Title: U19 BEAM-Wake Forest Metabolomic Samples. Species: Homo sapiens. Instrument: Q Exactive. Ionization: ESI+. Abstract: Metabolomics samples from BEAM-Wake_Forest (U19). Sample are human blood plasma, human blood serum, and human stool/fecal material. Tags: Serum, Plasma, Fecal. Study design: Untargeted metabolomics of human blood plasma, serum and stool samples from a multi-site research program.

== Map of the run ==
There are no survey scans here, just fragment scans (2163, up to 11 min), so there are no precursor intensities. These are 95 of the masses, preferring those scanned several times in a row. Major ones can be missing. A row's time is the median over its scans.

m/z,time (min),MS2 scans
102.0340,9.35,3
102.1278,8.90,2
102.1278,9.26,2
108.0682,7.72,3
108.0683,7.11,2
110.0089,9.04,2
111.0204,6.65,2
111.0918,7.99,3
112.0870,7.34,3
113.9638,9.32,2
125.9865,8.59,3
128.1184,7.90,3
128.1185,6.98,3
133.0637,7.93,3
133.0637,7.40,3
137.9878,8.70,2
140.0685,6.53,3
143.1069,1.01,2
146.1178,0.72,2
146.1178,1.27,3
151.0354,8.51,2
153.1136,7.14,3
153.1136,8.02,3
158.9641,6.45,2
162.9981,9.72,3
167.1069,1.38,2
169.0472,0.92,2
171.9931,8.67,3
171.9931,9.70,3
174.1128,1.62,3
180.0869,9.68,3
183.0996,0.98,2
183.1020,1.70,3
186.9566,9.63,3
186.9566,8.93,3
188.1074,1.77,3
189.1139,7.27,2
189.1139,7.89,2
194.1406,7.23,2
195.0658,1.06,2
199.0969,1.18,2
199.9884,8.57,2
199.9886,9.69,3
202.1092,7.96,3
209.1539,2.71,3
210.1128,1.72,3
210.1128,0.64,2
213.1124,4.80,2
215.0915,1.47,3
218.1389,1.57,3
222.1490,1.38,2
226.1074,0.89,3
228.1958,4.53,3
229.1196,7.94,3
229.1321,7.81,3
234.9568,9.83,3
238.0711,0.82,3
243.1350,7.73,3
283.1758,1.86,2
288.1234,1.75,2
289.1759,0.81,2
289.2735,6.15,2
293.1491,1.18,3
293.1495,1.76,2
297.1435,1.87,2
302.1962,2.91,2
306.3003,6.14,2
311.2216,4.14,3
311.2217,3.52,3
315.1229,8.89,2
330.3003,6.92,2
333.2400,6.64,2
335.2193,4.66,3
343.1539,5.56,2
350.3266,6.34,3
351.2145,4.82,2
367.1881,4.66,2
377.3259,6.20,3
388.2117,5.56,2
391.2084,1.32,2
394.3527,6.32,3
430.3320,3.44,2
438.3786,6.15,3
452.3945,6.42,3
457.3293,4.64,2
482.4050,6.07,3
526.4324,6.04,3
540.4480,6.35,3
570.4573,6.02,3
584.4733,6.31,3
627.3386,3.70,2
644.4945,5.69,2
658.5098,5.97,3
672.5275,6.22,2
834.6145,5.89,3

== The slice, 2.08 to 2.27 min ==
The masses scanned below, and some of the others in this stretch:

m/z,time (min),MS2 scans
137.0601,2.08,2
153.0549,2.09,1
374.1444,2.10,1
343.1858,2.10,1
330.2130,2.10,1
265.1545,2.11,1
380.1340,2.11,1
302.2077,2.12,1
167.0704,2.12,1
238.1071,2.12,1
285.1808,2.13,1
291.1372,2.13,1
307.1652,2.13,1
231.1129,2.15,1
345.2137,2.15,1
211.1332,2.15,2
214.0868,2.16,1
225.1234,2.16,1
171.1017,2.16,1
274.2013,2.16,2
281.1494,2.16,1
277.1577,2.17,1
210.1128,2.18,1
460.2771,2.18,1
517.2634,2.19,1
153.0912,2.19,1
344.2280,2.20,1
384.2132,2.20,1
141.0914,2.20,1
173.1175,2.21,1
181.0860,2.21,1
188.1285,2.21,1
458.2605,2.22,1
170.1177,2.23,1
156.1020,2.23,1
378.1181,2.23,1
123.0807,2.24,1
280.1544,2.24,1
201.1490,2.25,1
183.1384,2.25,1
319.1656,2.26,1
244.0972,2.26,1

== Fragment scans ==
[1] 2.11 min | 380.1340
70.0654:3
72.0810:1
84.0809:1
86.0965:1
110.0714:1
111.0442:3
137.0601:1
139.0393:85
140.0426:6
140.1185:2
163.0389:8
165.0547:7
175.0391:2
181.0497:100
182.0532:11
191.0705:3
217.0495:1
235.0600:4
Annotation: Likely formula C18H18O8 ([M+NH4]+, ion C18H22NO8+).
Annotated peaks:
  139.0393 C7H7O3+
  163.0389 C9H7O3+
  165.0547 C9H9O3+
  181.0497 C9H9O4+ (loss of C9H13NO4)

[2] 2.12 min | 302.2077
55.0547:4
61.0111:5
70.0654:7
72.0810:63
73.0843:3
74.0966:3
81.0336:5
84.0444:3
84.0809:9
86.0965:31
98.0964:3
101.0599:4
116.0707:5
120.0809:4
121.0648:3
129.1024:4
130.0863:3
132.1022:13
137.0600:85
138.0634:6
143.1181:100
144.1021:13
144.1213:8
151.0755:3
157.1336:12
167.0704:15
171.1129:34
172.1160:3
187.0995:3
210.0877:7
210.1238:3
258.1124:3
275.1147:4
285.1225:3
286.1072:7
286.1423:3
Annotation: Likely formula C14H27N3O4 ([M+H]+, ion C14H28N3O4+).
Annotated peaks:
  70.0654 C4H8N+
  72.0810 C4H10N+
  81.0336 C5H5O+
  84.0809 C5H10N+
  86.0965 C5H12N+
  116.0707 C5H10NO2+ (loss of C9H18N2O2)
  129.1024 C6H13N2O+ (loss of C8H15NO3)
  132.1022 C6H14NO2+ (loss of C8H14N2O2)
  137.0600 C8H9O2+
  143.1181 C7H15N2O+ (loss of C7H13NO3)
  144.1021 C7H14NO2+ (loss of C7H14N2O2)
  157.1336 C8H17N2O+ (loss of C6H11NO3)
  171.1129 C8H15N2O2+ (loss of C6H13NO2)
Structure candidates for C14H27N3O4 [M+H]+, most likely first:
  Ala-Val-Leu, CC(C)CC(NC(=O)C(NC(=O)C(C)N)C(C)C)C(=O)O 0.19
  Ala-Val-Ile, CCC(C)C(NC(=O)C(NC(=O)C(C)N)C(C)C)C(=O)O 0.09
  other 0.72

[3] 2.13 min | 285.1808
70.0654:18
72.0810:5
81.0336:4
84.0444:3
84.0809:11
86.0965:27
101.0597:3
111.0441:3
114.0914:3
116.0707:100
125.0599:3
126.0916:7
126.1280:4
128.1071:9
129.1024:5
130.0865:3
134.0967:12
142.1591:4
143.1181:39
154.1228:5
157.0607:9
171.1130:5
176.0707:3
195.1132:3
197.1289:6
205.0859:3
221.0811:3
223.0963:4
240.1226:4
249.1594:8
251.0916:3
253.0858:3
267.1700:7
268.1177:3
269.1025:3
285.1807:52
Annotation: Best ion formula, uncertain: C14H25N2O4+.
Annotated peaks:
  70.0654 C4H8N+
  72.0810 C4H10N+
  84.0809 C5H10N+
  86.0965 C5H12N+ (loss of C9H13NO4)
  116.0707 C5H10NO2+ (loss of C9H15NO2)
  126.0916 C7H12NO+ (loss of C7H13NO3)
  126.1280 C8H16N+ (loss of C6H9NO4)
  128.1071 C7H14NO+ (loss of C7H11NO3)
  129.1024 C6H13N2O+ (loss of C8H12O3)
  134.0967 C9H12N+ (loss of C5H13NO4)
  143.1181 C7H15N2O+ (loss of C7H10O3)
  154.1228 C9H16NO+ (loss of C5H9NO3)
  157.0607 C6H9N2O3+ (loss of C8H16O)
  171.1130 C8H15N2O2+ (loss of C6H10O2)
  197.1289 C10H17N2O2+ (loss of C4H8O2)
  249.1594 C14H21N2O2+ (loss of 2 H2O)
  267.1700 C14H23N2O3+ (loss of H2O)
  285.1807 C14H25N2O4+ precursor

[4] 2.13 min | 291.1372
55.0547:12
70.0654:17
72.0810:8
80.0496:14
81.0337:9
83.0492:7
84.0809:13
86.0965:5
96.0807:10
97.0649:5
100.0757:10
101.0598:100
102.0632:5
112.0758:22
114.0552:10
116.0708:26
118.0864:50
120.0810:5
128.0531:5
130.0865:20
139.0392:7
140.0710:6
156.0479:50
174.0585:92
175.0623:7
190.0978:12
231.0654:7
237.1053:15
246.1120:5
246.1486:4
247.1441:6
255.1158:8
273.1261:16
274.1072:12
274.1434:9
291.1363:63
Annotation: Level 4: C12H22N2O4S | [M+H]+.
Annotated peaks:
  55.0547 C4H7+
  70.0654 C4H8N+
  72.0810 C4H10N+
  80.0496 C5H6N+
  81.0337 C5H5O+
  83.0492 C5H7O+
  84.0809 C5H10N+
  86.0965 C5H12N+
  96.0807 C6H10N+ (loss of C6H13NO4S)
  97.0649 C6H9O+ (loss of C6H14N2O3S)
  100.0757 C5H10NO+ (loss of C7H13NO3S)
  101.0598 C5H9O2+ (loss of C7H14N2O2S)
  112.0758 C6H10NO+ (loss of C6H13NO3S)
  114.0552 C5H8NO2+ (loss of C7H15NO2S)
  116.0708 C5H10NO2+ (loss of C7H13NO2S)
  118.0864 C5H12NO2+ (loss of C7H11NO2S)
  120.0810 C8H10N+
  128.0531 C6H10NS+ (loss of C6H13NO4)
  130.0865 C6H12NO2+ (loss of C6H11NO2S)
  139.0392 C7H7O3+
  140.0710 C7H10NO2+ (loss of C5H13NO2S)
  156.0479 C7H10NOS+ (loss of C5H13NO3)
  174.0585 C7H12NO2S+ (loss of C5H11NO2)
  237.1053 C12H17N2OS+ (loss of 3 H2O)
  255.1158 C12H19N2O2S+ (loss of 2 H2O)
  273.1261 C12H21N2O3S+ (loss of H2O)
  291.1363 C12H23N2O4S+ precursor

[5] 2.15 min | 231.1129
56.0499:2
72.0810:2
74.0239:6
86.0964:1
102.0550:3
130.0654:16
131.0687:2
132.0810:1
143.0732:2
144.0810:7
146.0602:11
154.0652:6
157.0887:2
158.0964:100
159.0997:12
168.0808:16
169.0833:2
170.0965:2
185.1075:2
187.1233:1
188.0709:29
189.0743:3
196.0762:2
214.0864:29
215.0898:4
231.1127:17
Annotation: [M+H]+ of Tetrahydroharman-3-carboxylic acid (C13H14N2O2); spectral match. CC1NC(C(=O)O)Cc2c1[nH]c1ccccc21 Stereochemistry is not determined.
Annotated peaks:
  56.0499 C3H6N+ (loss of C10H9NO2)
  74.0239 C2H4NO2+ (loss of C11H11N)
  102.0550 C4H8NO2+ (loss of C9H7N)
  130.0654 C9H8N+ indolylmethyl (quinolinium)
  132.0810 C9H10N+ (loss of C4H5NO2)
  144.0810 C10H10N+ (loss of C3H5NO2)
  146.0602 C9H8NO+ (loss of C4H7NO)
  154.0652 C11H8N+ (loss of C2H7NO2)
  158.0964 C11H12N+ (loss of C2H3NO2)
  168.0808 C12H10N+ (loss of CH5NO2)
  170.0965 C12H12N+ (loss of CH3NO2)
  185.1075 C12H13N2+ (loss of CH2O2)
  187.1233 C12H15N2+ (loss of CO2)
  188.0709 C11H10NO2+ (loss of C2H5N)
  196.0762 C13H10NO+ (loss of H2O + NH3)
  214.0864 C13H12NO2+ (loss of NH3)
  231.1127 C13H15N2O2+ precursor

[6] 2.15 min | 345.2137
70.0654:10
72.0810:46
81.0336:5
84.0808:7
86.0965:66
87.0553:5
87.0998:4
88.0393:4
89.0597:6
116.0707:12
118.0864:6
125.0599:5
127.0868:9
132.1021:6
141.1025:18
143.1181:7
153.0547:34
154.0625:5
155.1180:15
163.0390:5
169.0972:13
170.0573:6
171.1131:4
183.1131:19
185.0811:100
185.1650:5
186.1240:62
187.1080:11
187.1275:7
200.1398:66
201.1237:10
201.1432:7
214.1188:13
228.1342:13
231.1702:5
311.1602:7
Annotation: Likely formula C15H28N4O5 ([M+H]+, ion C15H29N4O5+).
Annotated peaks:
  70.0654 C4H8N+
  72.0810 C4H10N+
  81.0336 C5H5O+
  84.0808 C5H10N+
  86.0965 C5H12N+
  87.0553 C3H7N2O+
  88.0393 C3H6NO2+
  89.0597 C4H9O2+
  116.0707 C5H10NO2+
  118.0864 C5H12NO2+
  125.0599 C7H9O2+
  127.0868 C6H11N2O+
  132.1021 C6H14NO2+
  141.1025 C7H13N2O+
  143.1181 C7H15N2O+
  153.0547 C8H9O3+ (loss of C7H20N4O2)
  155.1180 C8H15N2O+ (loss of C7H14N2O4)
  163.0390 C9H7O3+
  169.0972 C8H13N2O2+ (loss of C7H16N2O3)
  171.1131 C8H15N2O2+ (loss of C7H14N2O3)
  183.1131 C9H15N2O2+ (loss of C6H14N2O3)
  185.0811 C9H13O4+ (loss of C6H16N4O)
  185.1650 C10H21N2O+ (loss of C5H8N2O4)
  186.1240 C8H16N3O2+ (loss of C7H13NO3)
  187.1080 C8H15N2O3+ (loss of C7H14N2O2)
  200.1398 C9H18N3O2+ (loss of C6H11NO3)
  201.1237 C9H17N2O3+ (loss of C6H12N2O2)
  214.1188 C9H16N3O3+ (loss of C6H13NO2)
  228.1342 C10H18N3O3+ (loss of C5H11NO2)
  231.1702 C11H23N2O3+ (loss of C4H6N2O2)

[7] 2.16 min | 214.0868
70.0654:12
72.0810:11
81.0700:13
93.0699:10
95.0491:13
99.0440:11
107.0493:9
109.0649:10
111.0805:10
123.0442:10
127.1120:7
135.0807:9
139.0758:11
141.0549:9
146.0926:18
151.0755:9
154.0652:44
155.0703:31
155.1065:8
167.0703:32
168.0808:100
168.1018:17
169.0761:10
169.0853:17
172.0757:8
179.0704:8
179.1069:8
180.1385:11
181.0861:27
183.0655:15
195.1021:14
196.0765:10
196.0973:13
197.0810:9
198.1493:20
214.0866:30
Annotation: Appears at about the same time as scan 5, and together they fit one molecule, C13H14N2O2, as [M+H]+ there and [M+H-NH3]+ here. That would make the ion C13H12NO2+.

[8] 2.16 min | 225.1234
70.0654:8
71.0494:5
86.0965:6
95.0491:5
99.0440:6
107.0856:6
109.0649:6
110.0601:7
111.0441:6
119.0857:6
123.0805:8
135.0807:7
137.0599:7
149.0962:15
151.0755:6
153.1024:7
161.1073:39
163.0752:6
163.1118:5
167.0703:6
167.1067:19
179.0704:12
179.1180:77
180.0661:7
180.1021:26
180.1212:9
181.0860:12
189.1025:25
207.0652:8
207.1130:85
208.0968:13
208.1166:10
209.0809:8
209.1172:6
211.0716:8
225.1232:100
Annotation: Likely formula C11H16N2O3 ([M+H]+, ion C11H17N2O3+).
Annotated peaks:
  70.0654 C4H8N+ (loss of C7H9NO3)
  71.0494 C4H7O+ (loss of C7H10N2O2)
  86.0965 C5H12N+ (loss of C6H5NO3)
  95.0491 C6H7O+ (loss of C5H10N2O2)
  99.0440 C5H7O2+ (loss of C6H10N2O)
  107.0856 C8H11+ (loss of C3H6N2O3)
  109.0649 C7H9O+ (loss of C4H8N2O2)
  110.0601 C6H8NO+ (loss of C5H9NO2)
  111.0441 C6H7O2+ (loss of C5H10N2O)
  119.0857 C9H11+ (loss of C2H6N2O3)
  123.0805 C8H11O+ (loss of C3H6N2O2)
  135.0807 C9H11O+ (loss of C2H6N2O2)
  137.0599 C8H9O2+ (loss of C3H8N2O)
  149.0962 C10H13O+ (loss of CH4N2O2)
  151.0755 C9H11O2+ (loss of C2H6N2O)
  153.1024 C8H13N2O+ (loss of C3H4O2)
  161.1073 C10H13N2+ (loss of CH2O2 + H2O)
  163.0752 C10H11O2+ (loss of CH6N2O)
  167.0703 C9H11O3+ (loss of C2H6N2)
  167.1067 C10H15O2+ (loss of CH2N2O)
  179.0704 C10H11O3+ (loss of CH6N2)
  179.1180 C10H15N2O+ (loss of CH2O2)
  180.0661 C9H10NO3+ (loss of C2H7N)
  180.1021 C10H14NO2+ (loss of CH3NO)
  181.0860 C10H13O3+ (loss of CH4N2)
  189.1025 C11H13N2O+ (loss of 2 H2O)
  207.1130 C11H15N2O2+ (loss of H2O)
  208.0968 C11H14NO3+ (loss of NH3)
  225.1232 C11H17N2O3+ precursor

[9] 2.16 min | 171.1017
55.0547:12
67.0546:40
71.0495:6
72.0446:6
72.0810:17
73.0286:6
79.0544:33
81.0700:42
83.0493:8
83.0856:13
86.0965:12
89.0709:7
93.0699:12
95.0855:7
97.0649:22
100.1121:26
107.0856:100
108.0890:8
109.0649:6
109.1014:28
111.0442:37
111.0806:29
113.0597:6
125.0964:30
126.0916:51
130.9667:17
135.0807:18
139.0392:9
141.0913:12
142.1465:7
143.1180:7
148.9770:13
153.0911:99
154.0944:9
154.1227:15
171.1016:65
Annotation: Mass differences fit H2O to 153.0911, CH2O2 to 125.0964, C2H4O2 to 111.0806, CH2O2 + H2O to 107.0856. Small ions: 141.0913 C8H13O2+, 126.0916 C7H12NO+, 125.0964 C8H13O+, 113.0597 C6H9O2+, 111.0806 C7H11O+, 111.0442 C6H7O2+, 109.1014 C8H13+, 109.0649 C7H9O+, 107.0856 C8H11+, 97.0649 C6H9O+, 95.0855 C7H11+, 93.0699 C7H9+, 83.0856 C6H11+, 83.0493 C5H7O+, 81.0700 C6H9+, 79.0544 C6H7+, 73.0286 C3H5O2+, 71.0495 C4H7O+, 67.0546 C5H7+, 55.0547 C4H7+.

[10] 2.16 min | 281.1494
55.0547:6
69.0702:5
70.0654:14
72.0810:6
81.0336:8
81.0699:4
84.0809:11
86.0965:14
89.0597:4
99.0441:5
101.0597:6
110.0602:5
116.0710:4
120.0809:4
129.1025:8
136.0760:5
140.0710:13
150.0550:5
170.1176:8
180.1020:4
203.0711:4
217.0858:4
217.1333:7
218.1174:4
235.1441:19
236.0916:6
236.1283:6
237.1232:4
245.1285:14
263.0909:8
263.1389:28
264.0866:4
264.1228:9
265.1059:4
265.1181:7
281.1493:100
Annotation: Ion formula C14H21N2O4+; adduct and structure open.
Annotated peaks:
  55.0547 C4H7+
  69.0702 C5H9+
  70.0654 C4H8N+
  72.0810 C4H10N+
  81.0336 C5H5O+
  81.0699 C6H9+
  84.0809 C5H10N+ (loss of C9H11NO4)
  86.0965 C5H12N+ (loss of C9H9NO4)
  99.0441 C5H7O2+ (loss of C9H14N2O2)
  101.0597 C5H9O2+ (loss of C9H12N2O2)
  110.0602 C6H8NO+ (loss of C8H13NO3)
  116.0710 C5H10NO2+ (loss of C9H11NO2)
  120.0809 C8H10N+ (loss of C6H11NO4)
  129.1025 C6H13N2O+ (loss of C8H8O3)
  136.0760 C8H10NO+ (loss of C6H11NO3)
  140.0710 C7H10NO2+ (loss of C7H11NO2)
  150.0550 C8H8NO2+ (loss of C6H13NO2)
  170.1176 C9H16NO2+ (loss of C5H5NO2)
  180.1020 C10H14NO2+ (loss of C4H7NO2)
  203.0711 C12H11O3+
  217.0858 C13H13O3+
  217.1333 C13H17N2O+ (loss of CH2O2 + H2O)
  218.1174 C13H16NO2+ (loss of CH5NO2)
  235.1441 C13H19N2O2+ (loss of CH2O2)
  236.0916 C12H14NO4+ (loss of C2H7N)
  236.1283 C13H18NO3+ (loss of CH3NO)
  237.1232 C12H17N2O3+ (loss of C2H4O)
  245.1285 C14H17N2O2+ (loss of 2 H2O)
  263.1389 C14H19N2O3+ (loss of H2O)
  264.1228 C14H18NO4+ (loss of NH3)
  265.1181 C13H17N2O4+ (loss of CH4)
  281.1493 C14H21N2O4+ precursor

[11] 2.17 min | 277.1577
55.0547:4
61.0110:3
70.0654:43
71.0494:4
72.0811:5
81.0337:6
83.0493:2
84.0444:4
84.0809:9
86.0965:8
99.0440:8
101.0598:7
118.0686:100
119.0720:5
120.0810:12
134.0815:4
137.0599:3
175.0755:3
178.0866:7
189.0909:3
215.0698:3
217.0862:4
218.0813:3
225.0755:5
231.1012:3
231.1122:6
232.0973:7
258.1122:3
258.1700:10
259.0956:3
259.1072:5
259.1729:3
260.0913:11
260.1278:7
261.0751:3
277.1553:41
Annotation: Likely formula C12H24N2O3S ([M+H]+, ion C12H25N2O3S+).
Annotated peaks:
  70.0654 C4H8N+
  72.0811 C4H10N+
  81.0337 C5H5O+
  84.0444 C4H6NO+ (loss of C8H19NO2S)
  84.0809 C5H10N+ (loss of C7H15NO3S)
  86.0965 C5H12N+ (loss of C7H13NO3S)
  99.0440 C5H7O2+ (loss of C7H18N2OS)
  101.0598 C5H9O2+ (loss of C7H16N2OS)
  118.0686 C5H12NS+ (loss of C7H13NO3)
  120.0810 C8H10N+
  134.0815 C5H12NO3+ (loss of C7H13NS)
  277.1553 C12H25N2O3S+ precursor

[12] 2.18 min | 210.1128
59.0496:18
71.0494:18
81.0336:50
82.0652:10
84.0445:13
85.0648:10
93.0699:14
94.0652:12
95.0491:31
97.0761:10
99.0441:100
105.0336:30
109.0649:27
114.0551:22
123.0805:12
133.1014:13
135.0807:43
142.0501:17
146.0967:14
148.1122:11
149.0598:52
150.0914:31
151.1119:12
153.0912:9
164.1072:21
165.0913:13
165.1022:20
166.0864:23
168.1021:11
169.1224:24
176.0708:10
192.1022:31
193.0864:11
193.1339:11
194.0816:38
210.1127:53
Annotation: Ion formula C11H16NO3+; adduct and structure open.
Annotated peaks:
  59.0496 C3H7O+ (loss of C8H9NO2)
  71.0494 C4H7O+ (loss of C7H9NO2)
  81.0336 C5H5O+ (loss of C6H11NO2)
  82.0652 C5H8N+ (loss of C6H8O3)
  84.0445 C4H6NO+ (loss of C7H10O2)
  85.0648 C5H9O+ (loss of C6H7NO2)
  93.0699 C7H9+ (loss of C4H7NO3)
  94.0652 C6H8N+ (loss of C5H8O3)
  95.0491 C6H7O+ (loss of C5H9NO2)
  99.0441 C5H7O2+ (loss of C6H9NO)
  105.0336 C7H5O+ (loss of C4H11NO2)
  109.0649 C7H9O+ (loss of C4H7NO2)
  114.0551 C5H8NO2+ (loss of C6H8O)
  123.0805 C8H11O+ (loss of C3H5NO2)
  133.1014 C10H13+ (loss of CH3NO3)
  135.0807 C9H11O+ (loss of C2H5NO2)
  142.0501 C6H8NO3+ (loss of C5H8)
  146.0967 C10H12N+ (loss of CH2O2 + H2O)
  148.1122 C10H14N+ (loss of CH2O3)
  149.0598 C9H9O2+ (loss of C2H7NO)
  150.0914 C9H12NO+ (loss of C2H4O2)
  151.1119 C10H15O+ (loss of CHNO2)
  153.0912 C9H13O2+ (loss of C2H3NO)
  164.1072 C10H14NO+ (loss of CH2O2)
  165.0913 C10H13O2+ (loss of CH3NO)
  166.0864 C9H12NO2+ (loss of C2H4O)
  168.1021 C9H14NO2+ (loss of C2H2O)
  176.0708 C10H10NO2+
  192.1022 C11H14NO2+ (loss of H2O)
  193.0864 C11H13O3+ (loss of NH3)
  194.0816 C10H12NO3+ (loss of CH4)
  210.1127 C11H16NO3+ precursor

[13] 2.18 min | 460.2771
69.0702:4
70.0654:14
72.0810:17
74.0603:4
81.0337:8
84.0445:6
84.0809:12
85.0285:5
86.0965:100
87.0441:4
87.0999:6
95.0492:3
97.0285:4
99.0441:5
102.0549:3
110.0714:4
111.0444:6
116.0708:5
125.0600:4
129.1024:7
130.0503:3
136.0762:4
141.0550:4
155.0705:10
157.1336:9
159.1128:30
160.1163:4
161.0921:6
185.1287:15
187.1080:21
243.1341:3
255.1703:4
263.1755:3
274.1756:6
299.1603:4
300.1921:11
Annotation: Likely formula C20H37N5O7 ([M+H]+, ion C20H38N5O7+).
Annotated peaks:
  69.0702 C5H9+
  70.0654 C4H8N+
  72.0810 C4H10N+
  81.0337 C5H5O+
  84.0445 C4H6NO+
  84.0809 C5H10N+
  85.0285 C4H5O2+
  86.0965 C5H12N+
  99.0441 C5H7O2+
  110.0714 C5H8N3+
  111.0444 C6H7O2+
  116.0708 C5H10NO2+
  129.1024 C6H13N2O+
  136.0762 C8H10NO+
  141.0550 C7H9O3+
  155.0705 C8H11O3+
  157.1336 C8H17N2O+
  159.1128 C7H15N2O2+
  161.0921 C6H13N2O3+
  185.1287 C9H17N2O2+
  187.1080 C8H15N2O3+
  274.1756 C12H24N3O4+ (loss of C8H14N2O3)
  300.1921 C14H26N3O4+ (loss of C6H12N2O3)
Structure candidates for C20H37N5O7 [M+H]+, most likely first:
  CCC(C)C(NC(=O)C(NC(=O)C(N)CO)C(C)C)C(=O)NC(C)C(=O)NC(C)C(=O)O (in silico) 0.11
  other 0.89

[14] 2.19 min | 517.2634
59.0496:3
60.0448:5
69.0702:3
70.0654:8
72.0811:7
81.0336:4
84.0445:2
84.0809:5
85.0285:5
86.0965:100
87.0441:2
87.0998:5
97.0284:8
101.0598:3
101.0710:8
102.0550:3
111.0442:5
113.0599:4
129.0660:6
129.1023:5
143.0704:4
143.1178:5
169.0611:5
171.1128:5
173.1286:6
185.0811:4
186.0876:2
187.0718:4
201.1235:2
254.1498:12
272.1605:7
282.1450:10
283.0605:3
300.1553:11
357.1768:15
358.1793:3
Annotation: Small ions: 173.1286 C8H17N2O2+, 129.1023 C6H13N2O+, 129.0660 C5H9N2O2+, 111.0442 C6H7O2+, 101.0710 C4H9N2O+, 97.0284 C5H5O2+, 86.0965 C5H12N+, 72.0811 C4H10N+, 70.0654 C4H8N+. Often a marker: 86.0965 (leucine or isoleucine immonium); isomers are possible. Ranked ion formulas (unconfirmed): C24H38N4NaO7+ 0.10.

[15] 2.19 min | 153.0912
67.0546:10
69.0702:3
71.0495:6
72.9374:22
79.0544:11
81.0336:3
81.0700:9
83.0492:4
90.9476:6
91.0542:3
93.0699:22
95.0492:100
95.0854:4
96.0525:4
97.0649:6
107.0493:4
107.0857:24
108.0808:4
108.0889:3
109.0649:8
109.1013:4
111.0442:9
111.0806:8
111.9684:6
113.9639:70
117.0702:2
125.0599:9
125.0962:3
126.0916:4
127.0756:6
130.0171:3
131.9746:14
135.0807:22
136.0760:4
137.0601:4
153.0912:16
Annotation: Likely formula C9H12O2 ([M+H]+, ion C9H13O2+).
Annotated peaks:
  67.0546 C5H7+ (loss of C4H6O2)
  71.0495 C4H7O+ (loss of C5H6O)
  79.0544 C6H7+ (loss of C3H6O2)
  81.0700 C6H9+ (loss of C3H4O2)
  93.0699 C7H9+ (loss of C2H4O2)
  95.0492 C6H7O+ (loss of C3H6O)
  97.0649 C6H9O+ (loss of C3H4O)
  107.0857 C8H11+ (loss of CH2O2)
  109.0649 C7H9O+ (loss of C2H4O)
  111.0442 C6H7O2+ (loss of C3H6)
  111.0806 C7H11O+ (loss of C2H2O)
  125.0599 C7H9O2+ (loss of C2H4)
  127.0756 C7H11O2+ (loss of C2H2)
  135.0807 C9H11O+ (loss of H2O)
  153.0912 C9H13O2+ precursor

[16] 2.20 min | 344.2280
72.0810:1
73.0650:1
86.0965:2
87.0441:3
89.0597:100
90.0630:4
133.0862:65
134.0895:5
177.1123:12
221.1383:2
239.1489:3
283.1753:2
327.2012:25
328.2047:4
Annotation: [M+NH4]+ of C14H30O8: heptaethylene glycol, OCCOCCOCCOCCOCCOCCOCCO, or an isomer much like it.
Annotated peaks:
  89.0597 C4H9O2+
  133.0862 C6H13O3+
  177.1123 C8H17O4+
  327.2012 C14H31O8+ (loss of NH3)
Structure candidates for C14H30O8 [M+NH4]+, most likely first:
  heptaethylene glycol, OCCOCCOCCOCCOCCOCCOCCO 0.48
  other 0.52

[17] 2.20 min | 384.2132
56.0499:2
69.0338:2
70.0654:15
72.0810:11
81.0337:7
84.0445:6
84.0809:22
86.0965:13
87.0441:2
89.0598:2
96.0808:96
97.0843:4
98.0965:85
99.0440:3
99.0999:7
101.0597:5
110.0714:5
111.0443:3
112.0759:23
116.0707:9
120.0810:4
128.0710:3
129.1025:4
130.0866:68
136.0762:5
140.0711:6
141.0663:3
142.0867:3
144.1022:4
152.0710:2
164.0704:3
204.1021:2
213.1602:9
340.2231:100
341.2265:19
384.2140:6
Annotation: Mass differences fit CO2 to 340.2231. Ranked ion formulas (unconfirmed): C18H30N3O6+ 0.61. If right, neutral C18H29N3O6, [M+H]+. Assuming C18H30N3O6+: assigned ions: 340.2231 C17H30N3O4+, 213.1602 C11H21N2O2+, 144.1022 C7H14NO2+, 140.0711 C7H10NO2+, 136.0762 C8H10NO+, 130.0866 C6H12NO2+, 120.0810 C8H10N+, 116.0707 C5H10NO2+, 112.0759 C6H10NO+, 110.0714 C5H8N3+, 101.0597 C5H9O2+, 98.0965 C6H12N+, 96.0808 C6H10N+, 86.0965 C5H12N+, 84.0809 C5H10N+, 84.0445 C4H6NO+, 81.0337 C5H5O+, 72.0810 C4H10N+, 70.0654 C4H8N+.

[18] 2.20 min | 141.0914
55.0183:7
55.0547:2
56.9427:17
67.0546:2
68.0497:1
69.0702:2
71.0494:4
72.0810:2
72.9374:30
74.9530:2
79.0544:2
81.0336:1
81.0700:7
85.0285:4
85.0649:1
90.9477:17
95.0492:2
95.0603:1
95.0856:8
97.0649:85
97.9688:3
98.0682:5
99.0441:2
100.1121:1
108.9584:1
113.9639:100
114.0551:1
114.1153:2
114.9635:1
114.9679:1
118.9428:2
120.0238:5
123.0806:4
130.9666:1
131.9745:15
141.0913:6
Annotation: Ion formula C8H13O2+; adduct and structure open. Some main peaks are unassigned, so the spectrum may be mixed.

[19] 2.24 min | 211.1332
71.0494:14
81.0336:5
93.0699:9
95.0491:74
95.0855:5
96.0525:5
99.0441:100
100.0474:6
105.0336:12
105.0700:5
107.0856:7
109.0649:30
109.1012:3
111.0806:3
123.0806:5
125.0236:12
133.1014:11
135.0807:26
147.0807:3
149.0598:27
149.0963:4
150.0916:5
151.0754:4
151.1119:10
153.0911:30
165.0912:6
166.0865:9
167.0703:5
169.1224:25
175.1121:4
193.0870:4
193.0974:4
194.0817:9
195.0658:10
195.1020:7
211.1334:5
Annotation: Ion formula C12H19O3+; adduct and structure open.
Annotated peaks:
  71.0494 C4H7O+ (loss of C8H12O2)
  81.0336 C5H5O+ (loss of C7H14O2)
  93.0699 C7H9+ (loss of C5H10O3)
  95.0491 C6H7O+ (loss of C6H12O2)
  95.0855 C7H11+ (loss of C5H8O3)
  99.0441 C5H7O2+ (loss of C7H12O)
  105.0336 C7H5O+
  105.0700 C8H9+ (loss of C4H10O3)
  107.0856 C8H11+ (loss of C4H8O3)
  109.0649 C7H9O+ (loss of C5H10O2)
  123.0806 C8H11O+ (loss of C4H8O2)
  125.0236 C6H5O3+ (loss of C6H14)
  133.1014 C10H13+ (loss of C2H6O3)
  135.0807 C9H11O+ (loss of C3H8O2)
  149.0598 C9H9O2+
  151.1119 C10H15O+ (loss of C2H4O2)
  153.0911 C9H13O2+ (loss of C3H6O)
  165.0912 C10H13O2+ (loss of C2H6O)
  167.0703 C9H11O3+ (loss of C3H8)
  169.1224 C10H17O2+ (loss of C2H2O)
  175.1121 C12H15O+ (loss of 2 H2O)
  195.1020 C11H15O3+ (loss of CH4)
  211.1334 C12H19O3+ precursor

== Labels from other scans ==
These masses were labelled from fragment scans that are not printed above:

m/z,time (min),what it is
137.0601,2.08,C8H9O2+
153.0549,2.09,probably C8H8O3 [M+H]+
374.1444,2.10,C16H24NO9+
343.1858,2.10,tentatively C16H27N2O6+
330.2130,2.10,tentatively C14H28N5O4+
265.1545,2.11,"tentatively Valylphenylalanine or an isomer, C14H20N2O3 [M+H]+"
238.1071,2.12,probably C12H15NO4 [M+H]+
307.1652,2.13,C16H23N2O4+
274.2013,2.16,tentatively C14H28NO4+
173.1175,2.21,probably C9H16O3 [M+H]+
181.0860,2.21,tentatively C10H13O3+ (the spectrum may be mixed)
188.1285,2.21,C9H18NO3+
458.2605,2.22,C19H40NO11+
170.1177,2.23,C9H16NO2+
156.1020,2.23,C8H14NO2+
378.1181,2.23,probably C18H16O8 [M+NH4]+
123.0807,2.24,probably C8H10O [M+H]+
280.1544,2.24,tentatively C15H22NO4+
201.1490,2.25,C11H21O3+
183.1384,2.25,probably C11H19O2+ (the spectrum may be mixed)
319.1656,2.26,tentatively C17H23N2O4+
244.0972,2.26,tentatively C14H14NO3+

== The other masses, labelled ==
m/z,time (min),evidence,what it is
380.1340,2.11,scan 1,probably C18H18O8 [M+NH4]+
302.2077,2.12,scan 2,probably C14H27N3O4 [M+H]+
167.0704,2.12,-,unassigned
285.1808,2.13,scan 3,tentatively C14H25N2O4+
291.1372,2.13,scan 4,probably C12H22N2O4S [M+H]+
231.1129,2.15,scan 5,"putatively Tetrahydroharman-3-carboxylic acid, C13H14N2O2 [M+H]+"
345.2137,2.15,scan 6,probably C15H28N4O5 [M+H]+
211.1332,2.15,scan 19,C12H19O3+
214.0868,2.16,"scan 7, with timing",probably [M+H-NH3]+ of the molecule that gives 231.1129 (putatively Tetrahydroharman-3-carboxylic acid)
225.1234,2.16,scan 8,probably C11H16N2O3 [M+H]+
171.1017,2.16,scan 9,unassigned
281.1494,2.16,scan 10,C14H21N2O4+
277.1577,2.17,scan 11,probably C12H24N2O3S [M+H]+
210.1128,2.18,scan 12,C11H16NO3+
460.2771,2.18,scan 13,probably C20H37N5O7 [M+H]+
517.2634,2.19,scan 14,unassigned
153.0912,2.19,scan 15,probably C9H12O2 [M+H]+
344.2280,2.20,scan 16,"heptaethylene glycol or an isomer, C14H30O8 [M+NH4]+, usually a lab contaminant"
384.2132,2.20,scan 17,unassigned
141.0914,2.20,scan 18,probably C8H13O2+ (the spectrum may be mixed)

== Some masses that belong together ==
- At 2.15 min, 2 masses probably come from one molecule, putatively Tetrahydroharman-3-carboxylic acid (C13H14N2O2): 231.1129 [M+H]+ and 214.0868 [M+H-NH3]+.